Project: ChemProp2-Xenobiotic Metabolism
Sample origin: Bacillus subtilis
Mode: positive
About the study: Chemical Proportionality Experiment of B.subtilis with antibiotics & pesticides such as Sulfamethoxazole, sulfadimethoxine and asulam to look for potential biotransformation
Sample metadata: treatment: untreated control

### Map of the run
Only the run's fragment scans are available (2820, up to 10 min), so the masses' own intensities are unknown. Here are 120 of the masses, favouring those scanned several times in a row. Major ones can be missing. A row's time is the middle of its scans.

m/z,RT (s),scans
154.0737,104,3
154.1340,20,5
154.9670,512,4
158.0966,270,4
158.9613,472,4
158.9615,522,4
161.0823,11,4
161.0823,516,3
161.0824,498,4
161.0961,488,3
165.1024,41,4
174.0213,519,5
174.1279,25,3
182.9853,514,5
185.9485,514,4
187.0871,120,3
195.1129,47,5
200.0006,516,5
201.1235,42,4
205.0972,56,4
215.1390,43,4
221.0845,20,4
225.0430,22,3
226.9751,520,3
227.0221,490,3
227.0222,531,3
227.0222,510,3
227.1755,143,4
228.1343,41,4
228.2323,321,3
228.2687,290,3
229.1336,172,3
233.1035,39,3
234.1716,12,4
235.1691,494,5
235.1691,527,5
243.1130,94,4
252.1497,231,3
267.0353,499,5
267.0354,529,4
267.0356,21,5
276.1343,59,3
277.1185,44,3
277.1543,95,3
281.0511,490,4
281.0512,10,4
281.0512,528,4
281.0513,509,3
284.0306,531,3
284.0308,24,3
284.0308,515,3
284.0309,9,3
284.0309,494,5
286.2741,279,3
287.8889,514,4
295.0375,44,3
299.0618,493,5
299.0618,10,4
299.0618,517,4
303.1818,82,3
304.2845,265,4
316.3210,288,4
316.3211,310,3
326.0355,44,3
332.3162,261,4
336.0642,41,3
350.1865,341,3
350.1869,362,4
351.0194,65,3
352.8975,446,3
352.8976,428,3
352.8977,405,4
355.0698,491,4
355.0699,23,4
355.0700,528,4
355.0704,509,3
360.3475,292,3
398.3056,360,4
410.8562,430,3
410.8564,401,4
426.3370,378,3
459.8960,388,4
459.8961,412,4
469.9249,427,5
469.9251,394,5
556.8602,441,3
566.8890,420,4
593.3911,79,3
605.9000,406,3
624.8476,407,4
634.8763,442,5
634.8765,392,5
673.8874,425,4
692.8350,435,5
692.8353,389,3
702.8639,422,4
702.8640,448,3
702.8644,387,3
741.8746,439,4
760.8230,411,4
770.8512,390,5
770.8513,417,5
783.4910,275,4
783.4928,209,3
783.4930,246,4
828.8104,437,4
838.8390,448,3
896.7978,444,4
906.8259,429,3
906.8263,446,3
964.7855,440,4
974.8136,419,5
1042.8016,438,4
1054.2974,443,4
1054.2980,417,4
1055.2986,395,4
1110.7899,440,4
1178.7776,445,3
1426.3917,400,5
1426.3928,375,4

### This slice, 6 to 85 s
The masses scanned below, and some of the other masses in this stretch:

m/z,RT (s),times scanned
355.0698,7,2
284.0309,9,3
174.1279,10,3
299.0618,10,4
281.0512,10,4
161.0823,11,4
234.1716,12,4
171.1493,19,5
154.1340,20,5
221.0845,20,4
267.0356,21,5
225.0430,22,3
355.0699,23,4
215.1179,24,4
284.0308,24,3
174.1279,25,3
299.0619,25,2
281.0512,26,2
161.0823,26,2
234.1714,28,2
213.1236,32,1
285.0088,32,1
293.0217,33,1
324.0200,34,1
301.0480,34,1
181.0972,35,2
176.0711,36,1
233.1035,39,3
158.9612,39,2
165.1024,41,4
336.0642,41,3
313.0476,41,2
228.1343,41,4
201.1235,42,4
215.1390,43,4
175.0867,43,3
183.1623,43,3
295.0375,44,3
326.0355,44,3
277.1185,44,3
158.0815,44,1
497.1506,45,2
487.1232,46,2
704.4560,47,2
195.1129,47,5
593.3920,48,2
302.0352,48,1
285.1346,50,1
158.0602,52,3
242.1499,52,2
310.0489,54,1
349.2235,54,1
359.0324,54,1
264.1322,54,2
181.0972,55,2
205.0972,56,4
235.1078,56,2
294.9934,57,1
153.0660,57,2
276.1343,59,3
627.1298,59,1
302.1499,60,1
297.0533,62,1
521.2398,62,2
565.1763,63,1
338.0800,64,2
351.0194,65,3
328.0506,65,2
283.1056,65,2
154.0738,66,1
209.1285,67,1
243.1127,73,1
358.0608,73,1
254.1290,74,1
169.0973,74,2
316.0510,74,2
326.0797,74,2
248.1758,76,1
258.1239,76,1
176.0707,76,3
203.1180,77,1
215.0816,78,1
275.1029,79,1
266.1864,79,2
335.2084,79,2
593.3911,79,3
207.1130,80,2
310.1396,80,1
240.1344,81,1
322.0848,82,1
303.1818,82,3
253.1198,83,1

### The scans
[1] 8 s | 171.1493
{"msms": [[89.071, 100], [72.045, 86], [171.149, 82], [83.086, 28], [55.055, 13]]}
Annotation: C9H19N2O+; most likely C9H18N2O as [M+H]+. No structure assigned. Estimated probability 0.90.
Possible structures for C9H18N2O [M+H]+ (probability): 3-Cyclohexyl-1,1-dimethylurea, CN(C)C(=O)NC1CCCCC1, p=0.14; not listed, p=0.86
Peak assignments: 55.055: C4H7+; 72.045: C3H6NO+ (loss of C6H13N); 83.086: C6H11+ (loss of C3H8N2O); 89.071: C3H9N2O+ (loss of C6H10); 171.149: C9H19N2O+ precursor

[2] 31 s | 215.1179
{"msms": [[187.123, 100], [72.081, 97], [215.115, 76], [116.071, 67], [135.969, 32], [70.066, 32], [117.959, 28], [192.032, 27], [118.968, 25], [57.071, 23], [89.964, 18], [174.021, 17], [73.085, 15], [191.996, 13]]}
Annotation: Losses from the precursor: CO to 187.123. No confident formula. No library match.

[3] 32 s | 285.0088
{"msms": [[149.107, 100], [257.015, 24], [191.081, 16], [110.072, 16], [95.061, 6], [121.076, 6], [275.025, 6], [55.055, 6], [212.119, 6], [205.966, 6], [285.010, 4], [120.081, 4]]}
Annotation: Reads as inorganic or metal-containing ion. A better scan would help confirm this. Estimated probability 0.59.

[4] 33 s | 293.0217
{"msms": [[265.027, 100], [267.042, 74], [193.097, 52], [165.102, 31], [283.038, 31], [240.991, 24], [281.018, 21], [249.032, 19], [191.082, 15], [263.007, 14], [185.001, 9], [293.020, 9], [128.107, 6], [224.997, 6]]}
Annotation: Reads as calcium adduct ion (CaC8H14N2O5Cl+). Estimated probability 0.57.

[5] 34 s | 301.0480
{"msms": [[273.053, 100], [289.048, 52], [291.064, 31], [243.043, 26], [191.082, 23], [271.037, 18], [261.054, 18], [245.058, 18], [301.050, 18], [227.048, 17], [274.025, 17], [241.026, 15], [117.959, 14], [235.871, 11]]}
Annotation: Reads as iron adduct ion (FeC10H17N2O5+). Estimated probability 0.87.

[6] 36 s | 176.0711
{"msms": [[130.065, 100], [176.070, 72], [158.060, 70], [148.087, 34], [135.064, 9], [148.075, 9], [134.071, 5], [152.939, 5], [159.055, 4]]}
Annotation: Tentative composition C10H10NO2+. This spectrum alone may not be enough to confirm it. Estimated probability 0.56.
Peak assignments: 130.065: C9H8N+ (loss of CH2O2); 148.075: C9H10NO+ (loss of CO); 158.060: C10H8NO+ (loss of H2O); 176.070: C10H10NO2+ precursor

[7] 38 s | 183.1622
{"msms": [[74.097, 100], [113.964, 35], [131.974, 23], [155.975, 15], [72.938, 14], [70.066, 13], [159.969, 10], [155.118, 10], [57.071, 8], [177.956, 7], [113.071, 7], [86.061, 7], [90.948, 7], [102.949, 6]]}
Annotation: No confident formula. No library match.

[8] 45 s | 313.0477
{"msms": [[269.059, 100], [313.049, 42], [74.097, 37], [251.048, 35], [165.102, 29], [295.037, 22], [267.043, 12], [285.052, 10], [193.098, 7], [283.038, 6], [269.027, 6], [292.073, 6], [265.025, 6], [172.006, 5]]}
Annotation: Losses from the precursor: H2O to 295.037, CO to 285.052, CO2 to 269.059, CH2O2 to 267.043. No confident formula. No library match.

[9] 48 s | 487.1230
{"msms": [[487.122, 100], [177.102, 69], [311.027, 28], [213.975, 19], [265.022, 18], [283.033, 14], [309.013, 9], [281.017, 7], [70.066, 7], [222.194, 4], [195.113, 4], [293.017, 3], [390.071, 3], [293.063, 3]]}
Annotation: Ranked ion formulas (unconfirmed): C21H25N2NaO8P+ 0.11. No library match.

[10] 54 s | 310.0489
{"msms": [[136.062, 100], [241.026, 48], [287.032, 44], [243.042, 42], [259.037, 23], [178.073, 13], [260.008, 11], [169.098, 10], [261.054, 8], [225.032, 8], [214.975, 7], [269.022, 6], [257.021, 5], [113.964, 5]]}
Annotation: No confident formula. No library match.

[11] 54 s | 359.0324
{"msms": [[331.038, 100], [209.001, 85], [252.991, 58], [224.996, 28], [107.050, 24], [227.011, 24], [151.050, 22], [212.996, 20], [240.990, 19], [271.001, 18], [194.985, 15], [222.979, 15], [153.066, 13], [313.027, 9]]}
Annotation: Losses from the precursor: CO to 331.038. Low-mass fragments fit 153.066 C7H9N2O2+, 107.050 C7H7O+. No confident formula. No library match.

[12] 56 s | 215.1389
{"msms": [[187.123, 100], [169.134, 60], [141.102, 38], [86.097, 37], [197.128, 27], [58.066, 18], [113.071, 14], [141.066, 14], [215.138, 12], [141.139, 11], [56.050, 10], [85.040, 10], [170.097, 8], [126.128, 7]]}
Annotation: C10H19N2O3+; most likely C10H18N2O3 as [M+H]+. No structure assigned. Estimated probability 0.97.
Possible structures for C10H18N2O3 [M+H]+ (probability): CC(C)CC1NC(=O)C(C(C)O)NC1=O, p=0.16; 3-butan-2-yl-6-(1-hydroxyethyl)piperazine-2,5-dione, CCC(C)C1NC(=O)C(C(C)O)NC1=O (in silico), p=0.10; not listed, p=0.74
Peak assignments: 56.050: C3H6N+; 58.066: C3H8N+; 85.040: C3H5N2O+; 86.097: C5H12N+; 113.071: C5H9N2O+; 126.128: C8H16N+ (loss of C2H3NO3); 141.066: C6H9N2O2+ (loss of C4H10O); 141.102: C7H13N2O+ (loss of C3H6O2); 141.139: C8H17N2+ (loss of C2H2O3); 169.134: C9H17N2O+ (loss of CH2O2); 197.128: C10H17N2O2+ (loss of H2O); 215.138: C10H19N2O3+ precursor

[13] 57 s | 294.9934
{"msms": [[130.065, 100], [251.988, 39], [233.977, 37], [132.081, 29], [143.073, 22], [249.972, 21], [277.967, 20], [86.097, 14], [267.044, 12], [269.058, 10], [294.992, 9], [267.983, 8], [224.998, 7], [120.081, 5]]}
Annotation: Losses from the precursor: NH3 to 277.967, HNCO to 251.988, CH3NO to 249.972. Low-mass fragments fit 86.097 C5H12N+. No confident formula. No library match.

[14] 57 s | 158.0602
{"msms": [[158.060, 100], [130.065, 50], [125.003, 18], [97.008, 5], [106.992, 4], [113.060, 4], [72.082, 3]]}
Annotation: Tentatively Indole-3-acetic acid, O=C(O)Cc1c[nH]c2ccccc12 (C10H9NO2, [M+H-H2O]+). Estimated probability 0.51.
Possible structures for C10H9NO2 [M+H-H2O]+ (probability): Indole-3-acetic acid, O=C(O)Cc1c[nH]c2ccccc12, p=0.51; not listed, p=0.49
Peak assignments: 130.065: C9H8N+ (loss of CO); 158.060: C10H8NO+ precursor

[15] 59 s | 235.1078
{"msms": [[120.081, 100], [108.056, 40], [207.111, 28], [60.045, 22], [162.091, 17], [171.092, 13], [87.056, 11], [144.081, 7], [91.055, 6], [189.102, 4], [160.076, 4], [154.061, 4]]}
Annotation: [M+H]+ of C12H14N2O3; a weak lead is CYCLO(-PHE-SER), O=C1NC(Cc2ccccc2)C(=O)NC1CO or something close to it. Estimated probability 0.53. Class: Carboxylic acids and derivatives.
Peak assignments: 60.045: C2H6NO+; 87.056: C3H7N2O+; 91.055: C7H7+; 120.081: C8H10N+; 144.081: C10H10N+ (loss of C2H5NO3); 160.076: C10H10NO+ (loss of C2H5NO2); 162.091: C10H12NO+ (loss of C2H3NO2); 171.092: C11H11N2+ (loss of CH2O2 + H2O); 189.102: C11H13N2O+ (loss of CH2O2)

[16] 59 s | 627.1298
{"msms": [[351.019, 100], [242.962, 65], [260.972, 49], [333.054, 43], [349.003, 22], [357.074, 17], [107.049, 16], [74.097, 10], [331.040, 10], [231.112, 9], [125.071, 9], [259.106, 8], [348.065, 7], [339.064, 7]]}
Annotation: Low-mass fragments fit 125.071 C6H9N2O+, 107.049 C7H7O+. No confident formula. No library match.

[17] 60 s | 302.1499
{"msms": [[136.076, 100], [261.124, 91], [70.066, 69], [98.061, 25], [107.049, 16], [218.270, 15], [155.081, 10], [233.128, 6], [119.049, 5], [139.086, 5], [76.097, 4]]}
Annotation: Tentative composition C16H20N3O3+. Estimated probability 0.51.
Peak assignments: 70.066: C4H8N+; 98.061: C5H8NO+; 107.049: C7H7O+; 119.049: C8H7O+; 136.076: C8H10NO+; 139.086: C7H11N2O+; 155.081: C7H11N2O2+; 233.128: C13H17N2O2+ (loss of C3H3NO); 261.124: C14H17N2O3+ (loss of C2H3N)

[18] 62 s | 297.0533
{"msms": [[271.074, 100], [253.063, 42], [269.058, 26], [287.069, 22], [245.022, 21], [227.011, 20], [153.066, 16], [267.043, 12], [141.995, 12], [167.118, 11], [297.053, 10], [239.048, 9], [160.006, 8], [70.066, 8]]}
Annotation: Reads as iron adduct ion (FeC11H17N2O4+). Estimated probability 0.79.

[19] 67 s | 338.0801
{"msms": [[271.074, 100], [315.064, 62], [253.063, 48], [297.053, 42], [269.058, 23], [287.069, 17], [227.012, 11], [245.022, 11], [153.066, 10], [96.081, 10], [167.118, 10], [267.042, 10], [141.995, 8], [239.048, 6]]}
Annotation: Low-mass fragments fit 153.066 C7H9N2O2+, 96.081 C6H10N+. No confident formula. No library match.

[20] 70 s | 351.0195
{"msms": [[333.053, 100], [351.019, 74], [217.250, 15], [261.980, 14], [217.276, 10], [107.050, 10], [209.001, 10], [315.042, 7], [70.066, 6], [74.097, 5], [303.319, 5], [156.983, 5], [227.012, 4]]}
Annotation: Low-mass fragments fit 107.050 C7H7O+, 74.097 C4H12N+. No confident formula. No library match.

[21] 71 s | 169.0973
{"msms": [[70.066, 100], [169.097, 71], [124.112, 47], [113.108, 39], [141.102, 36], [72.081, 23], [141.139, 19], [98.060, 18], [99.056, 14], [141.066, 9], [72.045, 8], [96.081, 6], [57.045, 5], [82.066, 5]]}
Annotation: Tentatively Cyclo(-Ala-Pro), CC1N=C(O)C2CCCN2C1=O (C8H12N2O2, [M+H]+). Estimated probability 0.64.
Possible structures for C8H12N2O2 [M+H]+ (probability): Cyclo(-Ala-Pro), CC1N=C(O)C2CCCN2C1=O, p=0.64; 3-methyl-6-propan-2-ylidenepiperazine-2,5-dione, CC(C)=C1NC(=O)C(C)NC1=O, p=0.03; not listed, p=0.33
Peak assignments: 57.045: C2H5N2+; 70.066: C4H8N+ (loss of C4H5NO2); 72.045: C3H6NO+ (loss of C5H7NO); 72.081: C4H10N+ (loss of C4H3NO2); 82.066: C5H8N+ (loss of C3H5NO2); 96.081: C6H10N+ (loss of C2H3NO2); 98.060: C5H8NO+ (loss of C3H5NO); 99.056: C4H7N2O+ (loss of C4H6O); 113.108: C6H13N2+ (loss of C2O2); 141.066: C6H9N2O2+ (loss of C2H4); 141.102: C7H13N2O+ (loss of CO); 169.097: C8H13N2O2+ precursor

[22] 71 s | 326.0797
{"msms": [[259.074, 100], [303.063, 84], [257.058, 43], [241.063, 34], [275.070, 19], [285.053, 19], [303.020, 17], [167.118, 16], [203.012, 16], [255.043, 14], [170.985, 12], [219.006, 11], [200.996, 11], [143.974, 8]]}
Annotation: Reads as iron adduct ion (FeC12H20N3O4+). Estimated probability 0.78.

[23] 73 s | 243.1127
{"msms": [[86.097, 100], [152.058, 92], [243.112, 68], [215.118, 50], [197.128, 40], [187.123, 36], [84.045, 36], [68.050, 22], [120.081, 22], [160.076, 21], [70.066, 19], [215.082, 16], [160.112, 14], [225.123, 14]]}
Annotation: Ion formula C14H15N2O2+; adduct and structure open. Estimated probability 0.99.
Peak assignments: 68.050: C4H6N+; 70.066: C4H8N+; 84.045: C4H6NO+; 120.081: C8H10N+; 152.058: C7H8N2O2+•; 160.076: C10H10NO+ (loss of C4H5NO); 160.112: C11H14N+ (loss of C3HNO2); 187.123: C12H15N2+ (loss of C2O2); 215.082: C12H11N2O2+ (loss of C2H4); 215.118: C13H15N2O+ (loss of CO); 243.112: C14H15N2O2+ precursor

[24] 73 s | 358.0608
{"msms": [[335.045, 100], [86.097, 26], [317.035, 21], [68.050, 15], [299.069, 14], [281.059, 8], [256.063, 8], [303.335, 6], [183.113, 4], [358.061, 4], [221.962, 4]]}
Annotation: Low-mass fragments fit 86.097 C5H12N+, 68.050 C4H6N+. No confident formula. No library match.

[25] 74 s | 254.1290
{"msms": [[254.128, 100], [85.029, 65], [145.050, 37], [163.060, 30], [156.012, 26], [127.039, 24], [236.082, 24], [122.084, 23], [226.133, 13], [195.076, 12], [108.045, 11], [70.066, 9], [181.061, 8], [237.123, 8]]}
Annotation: Losses from the precursor: CO to 226.133. Low-mass fragments fit 108.045 C6H6NO+, 70.066 C4H8N+. No confident formula. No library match.

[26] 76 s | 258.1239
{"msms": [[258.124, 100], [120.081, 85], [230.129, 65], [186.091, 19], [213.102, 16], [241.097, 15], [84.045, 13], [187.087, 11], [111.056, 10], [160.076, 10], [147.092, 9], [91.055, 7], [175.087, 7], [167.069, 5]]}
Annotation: Ion formula C14H16N3O2+; adduct and structure open. Estimated probability 0.99. Class: Carboxylic acids and derivatives.
Peak assignments: 84.045: C4H6NO+; 91.055: C7H7+; 111.056: C5H7N2O+; 120.081: C8H10N+; 147.092: C9H11N2+; 160.076: C10H10NO+ (loss of C4H6N2O); 175.087: C10H11N2O+ (loss of C4H5NO); 186.091: C12H12NO+ (loss of C2H4N2O); 187.087: C11H11N2O+ (loss of C3H5NO); 213.102: C13H13N2O+ (loss of CH3NO); 230.129: C13H16N3O+ (loss of CO); 241.097: C14H13N2O2+ (loss of NH3); 258.124: C14H16N3O2+ precursor

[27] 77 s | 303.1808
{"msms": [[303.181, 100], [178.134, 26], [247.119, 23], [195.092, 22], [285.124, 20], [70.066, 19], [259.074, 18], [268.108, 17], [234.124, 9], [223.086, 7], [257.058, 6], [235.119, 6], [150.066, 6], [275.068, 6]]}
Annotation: C16H23N4O2+; most likely C16H22N4O2 as [M+H]+. No structure assigned. Estimated probability 0.95. Class: Carboxylic acids and derivatives.
Peak assignments: 70.066: C4H8N+; 150.066: C7H8N3O+; 178.134: C10H16N3+; 195.092: C13H11N2+; 234.124: C12H16N3O2+ (loss of C4H7N); 235.119: C11H15N4O2+ (loss of C5H8); 247.119: C12H15N4O2+ (loss of C4H8); 303.181: C16H23N4O2+ precursor

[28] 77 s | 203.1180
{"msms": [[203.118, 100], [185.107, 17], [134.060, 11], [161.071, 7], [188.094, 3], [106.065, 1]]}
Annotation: Ion formula C12H15N2O+; adduct and structure open. Estimated probability 0.99.
Peak assignments: 106.065: C7H8N+ (loss of C5H7NO); 134.060: C8H8NO+ (loss of C4H7N); 161.071: C9H9N2O+ (loss of C3H6); 185.107: C12H13N2+ (loss of H2O); 188.094: C11H12N2O+•; 203.118: C12H15N2O+ precursor

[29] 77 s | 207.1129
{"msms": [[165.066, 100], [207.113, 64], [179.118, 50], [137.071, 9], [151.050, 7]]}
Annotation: Ion formula C11H15N2O2+; adduct and structure open. Estimated probability 0.99.
Peak assignments: 137.071: C7H9N2O+ (loss of C4H6O); 151.050: C7H7N2O2+ (loss of C4H8); 165.066: C8H9N2O2+ (loss of C3H6); 179.118: C10H15N2O+ (loss of CO); 207.113: C11H15N2O2+ precursor

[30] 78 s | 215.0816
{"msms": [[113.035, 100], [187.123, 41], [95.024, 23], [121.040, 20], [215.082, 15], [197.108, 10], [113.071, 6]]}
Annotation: C12H11N2O2+; most likely C12H10N2O2 as [M+H]+. No structure assigned. Estimated probability 0.91.
Possible structures for C12H10N2O2 [M+H]+ (probability): O=C(C=Cc1ccc(O)cc1)c1cnc[nH]1 (in silico), p=0.16; not listed, p=0.84
Peak assignments: 95.024: C4H3N2O+; 113.035: C4H5N2O2+; 121.040: C6H5N2O+ (loss of C6H6O); 215.082: C12H11N2O2+ precursor

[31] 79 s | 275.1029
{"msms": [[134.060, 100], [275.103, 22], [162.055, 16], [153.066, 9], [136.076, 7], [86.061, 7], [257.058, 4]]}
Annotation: C14H15N2O4+; most likely C14H14N2O4 as [M+H]+. No structure assigned. Estimated probability 0.89. Class: Carboxylic acids and derivatives.
Possible structures for C14H14N2O4 [M+H]+ (probability): O=C1NC(=Cc2ccc(O)cc2)C(=O)N2CC(O)CC12 (in silico), p=0.16; O=C1NC(=Cc2ccc(O)cc2)C(=O)N2CCC(O)C12 (in silico), p=0.03; not listed, p=0.81
Peak assignments: 86.061: C4H8NO+; 134.060: C8H8NO+; 136.076: C8H10NO+; 153.066: C7H9N2O2+; 162.055: C9H8NO2+; 275.103: C14H15N2O4+ precursor

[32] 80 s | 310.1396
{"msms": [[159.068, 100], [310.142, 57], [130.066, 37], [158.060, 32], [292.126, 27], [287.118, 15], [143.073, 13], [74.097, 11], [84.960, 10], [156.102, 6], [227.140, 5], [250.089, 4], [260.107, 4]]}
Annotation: Formula only (level 4): C14H19N3O5, [M+H]+.
Peak assignments: 74.097: C4H12N+; 130.066: C9H8N+; 143.073: C10H9N+•; 156.102: C8H14NO2+; 158.060: C10H8NO+; 159.068: C10H9NO+•; 310.142: C14H20N3O5+ precursor

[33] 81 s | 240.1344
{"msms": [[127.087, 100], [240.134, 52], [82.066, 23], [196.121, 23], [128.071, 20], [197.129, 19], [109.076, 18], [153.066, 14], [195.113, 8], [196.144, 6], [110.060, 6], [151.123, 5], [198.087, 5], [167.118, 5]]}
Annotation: Tentative composition C11H18N3O3+. Estimated probability 0.64.
Peak assignments: 82.066: C5H8N+; 109.076: C6H9N2+; 110.060: C6H8NO+; 127.087: C6H11N2O+; 128.071: C6H10NO2+; 151.123: C9H15N2+ (loss of C2H3NO3); 153.066: C7H9N2O2+ (loss of C4H9NO); 167.118: C9H15N2O+ (loss of C2H3NO2); 195.113: C10H15N2O2+ (loss of CH3NO); 196.121: C10H16N2O2+•; 196.144: C10H18N3O+ (loss of CO2); 197.129: C10H17N2O2+ (loss of HNCO); 198.087: C8H12N3O3+ (loss of C3H6); 240.134: C11H18N3O3+ precursor

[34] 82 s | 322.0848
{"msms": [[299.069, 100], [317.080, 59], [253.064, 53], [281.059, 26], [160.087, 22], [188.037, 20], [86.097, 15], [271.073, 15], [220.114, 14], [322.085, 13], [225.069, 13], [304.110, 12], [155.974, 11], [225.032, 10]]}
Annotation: Reads as iron adduct ion (FeC13H20N3O3+). Estimated probability 0.69.

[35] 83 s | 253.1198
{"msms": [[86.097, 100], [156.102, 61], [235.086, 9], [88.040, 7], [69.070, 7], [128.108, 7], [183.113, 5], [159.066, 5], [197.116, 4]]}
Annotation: Low-mass fragments fit 156.102 C8H14NO2+, 88.040 C3H6NO2+, 86.097 C5H12N+, 69.070 C5H9+. No confident formula. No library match.

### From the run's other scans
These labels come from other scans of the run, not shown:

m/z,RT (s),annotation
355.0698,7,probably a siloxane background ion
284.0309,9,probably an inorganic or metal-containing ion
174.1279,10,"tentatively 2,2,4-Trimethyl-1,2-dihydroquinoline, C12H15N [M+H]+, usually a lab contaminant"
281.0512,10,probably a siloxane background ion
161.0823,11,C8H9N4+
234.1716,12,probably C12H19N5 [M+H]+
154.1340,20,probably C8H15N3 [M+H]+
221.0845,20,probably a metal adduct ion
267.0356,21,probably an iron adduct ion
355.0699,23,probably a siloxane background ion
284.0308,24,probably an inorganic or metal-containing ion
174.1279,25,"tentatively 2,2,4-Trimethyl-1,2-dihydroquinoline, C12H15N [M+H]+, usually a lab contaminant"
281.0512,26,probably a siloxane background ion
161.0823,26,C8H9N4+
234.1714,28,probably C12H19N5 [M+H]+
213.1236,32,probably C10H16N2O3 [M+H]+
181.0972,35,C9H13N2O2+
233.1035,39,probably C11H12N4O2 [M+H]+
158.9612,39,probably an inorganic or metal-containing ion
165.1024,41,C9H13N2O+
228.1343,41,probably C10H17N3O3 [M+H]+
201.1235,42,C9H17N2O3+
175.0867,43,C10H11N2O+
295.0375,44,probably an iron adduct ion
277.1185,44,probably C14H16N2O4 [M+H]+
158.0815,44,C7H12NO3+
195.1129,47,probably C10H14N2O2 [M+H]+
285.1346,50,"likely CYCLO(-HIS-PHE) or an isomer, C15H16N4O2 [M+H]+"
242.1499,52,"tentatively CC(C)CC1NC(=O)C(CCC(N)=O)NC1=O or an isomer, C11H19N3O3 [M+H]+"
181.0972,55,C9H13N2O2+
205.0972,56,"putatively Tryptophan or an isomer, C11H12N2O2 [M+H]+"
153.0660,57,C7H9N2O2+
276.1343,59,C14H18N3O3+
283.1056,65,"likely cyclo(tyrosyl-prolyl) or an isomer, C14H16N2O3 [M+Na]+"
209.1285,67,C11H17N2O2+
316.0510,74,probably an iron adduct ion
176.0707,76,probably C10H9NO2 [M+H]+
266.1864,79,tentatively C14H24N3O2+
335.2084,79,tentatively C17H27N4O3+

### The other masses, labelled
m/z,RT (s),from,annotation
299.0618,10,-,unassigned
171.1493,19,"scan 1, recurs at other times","probably C9H18N2O [M+H]+ (perhaps background, or a peak's tail)"
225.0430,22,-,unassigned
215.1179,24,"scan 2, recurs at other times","unassigned (perhaps background, or a peak's tail)"
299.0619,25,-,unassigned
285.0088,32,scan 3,probably an inorganic or metal-containing ion
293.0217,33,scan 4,probably a calcium adduct ion
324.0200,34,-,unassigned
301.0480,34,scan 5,probably an iron adduct ion
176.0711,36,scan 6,tentatively C10H10NO2+
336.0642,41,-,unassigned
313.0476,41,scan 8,unassigned
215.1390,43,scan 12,probably C10H18N2O3 [M+H]+
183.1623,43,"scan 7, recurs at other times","unassigned (perhaps background, or a peak's tail)"
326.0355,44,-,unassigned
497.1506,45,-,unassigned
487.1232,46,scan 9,unassigned
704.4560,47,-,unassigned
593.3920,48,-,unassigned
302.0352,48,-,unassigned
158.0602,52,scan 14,"tentatively Indole-3-acetic acid, C10H9NO2 [M+H-H2O]+"
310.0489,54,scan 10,unassigned
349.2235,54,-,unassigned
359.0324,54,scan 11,unassigned
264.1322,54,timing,probably [M+Na]+ of the molecule that gives 242.1499 (tentatively CC(C)CC1NC(=O)C(CCC(N)=O)NC1=O or an isomer)
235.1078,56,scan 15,"tentatively CYCLO(-PHE-SER) or an isomer, C12H14N2O3 [M+H]+"
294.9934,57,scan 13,unassigned
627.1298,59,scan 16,unassigned
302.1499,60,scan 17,tentatively C16H20N3O3+
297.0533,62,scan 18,probably an iron adduct ion
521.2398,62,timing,probably [2M+H]+ of the molecule that gives 283.1056 (likely cyclo(tyrosyl-prolyl) or an isomer)
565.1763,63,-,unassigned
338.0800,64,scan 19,unassigned
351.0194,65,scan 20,unassigned
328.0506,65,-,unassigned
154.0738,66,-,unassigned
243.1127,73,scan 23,C14H15N2O2+
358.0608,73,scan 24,unassigned
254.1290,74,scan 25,unassigned
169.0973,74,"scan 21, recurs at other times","tentatively Cyclo(-Ala-Pro), C8H12N2O2 [M+H]+ (perhaps background, or a peak's tail)"
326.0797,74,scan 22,probably an iron adduct ion
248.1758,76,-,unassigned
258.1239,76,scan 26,C14H16N3O2+
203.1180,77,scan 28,C12H15N2O+
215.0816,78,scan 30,probably C12H10N2O2 [M+H]+
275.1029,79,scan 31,probably C14H14N2O4 [M+H]+
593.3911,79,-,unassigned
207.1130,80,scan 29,C11H15N2O2+
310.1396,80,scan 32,probably C14H19N3O5 [M+H]+
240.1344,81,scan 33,tentatively C11H18N3O3+
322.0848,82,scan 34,probably an iron adduct ion
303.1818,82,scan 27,probably C16H22N4O2 [M+H]+
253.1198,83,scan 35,unassigned

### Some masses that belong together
- At 52 s, 2 masses probably come from one molecule, tentatively CC(C)CC1NC(=O)C(CCC(N)=O)NC1=O or an isomer (C11H19N3O3): 242.1499 [M+H]+ and 264.1322 [M+Na]+.
- At 65 s, 2 masses probably come from one molecule, likely cyclo(tyrosyl-prolyl) or an isomer (C14H16N2O3): 283.1056 [M+Na]+ and 521.2398 [2M+H]+.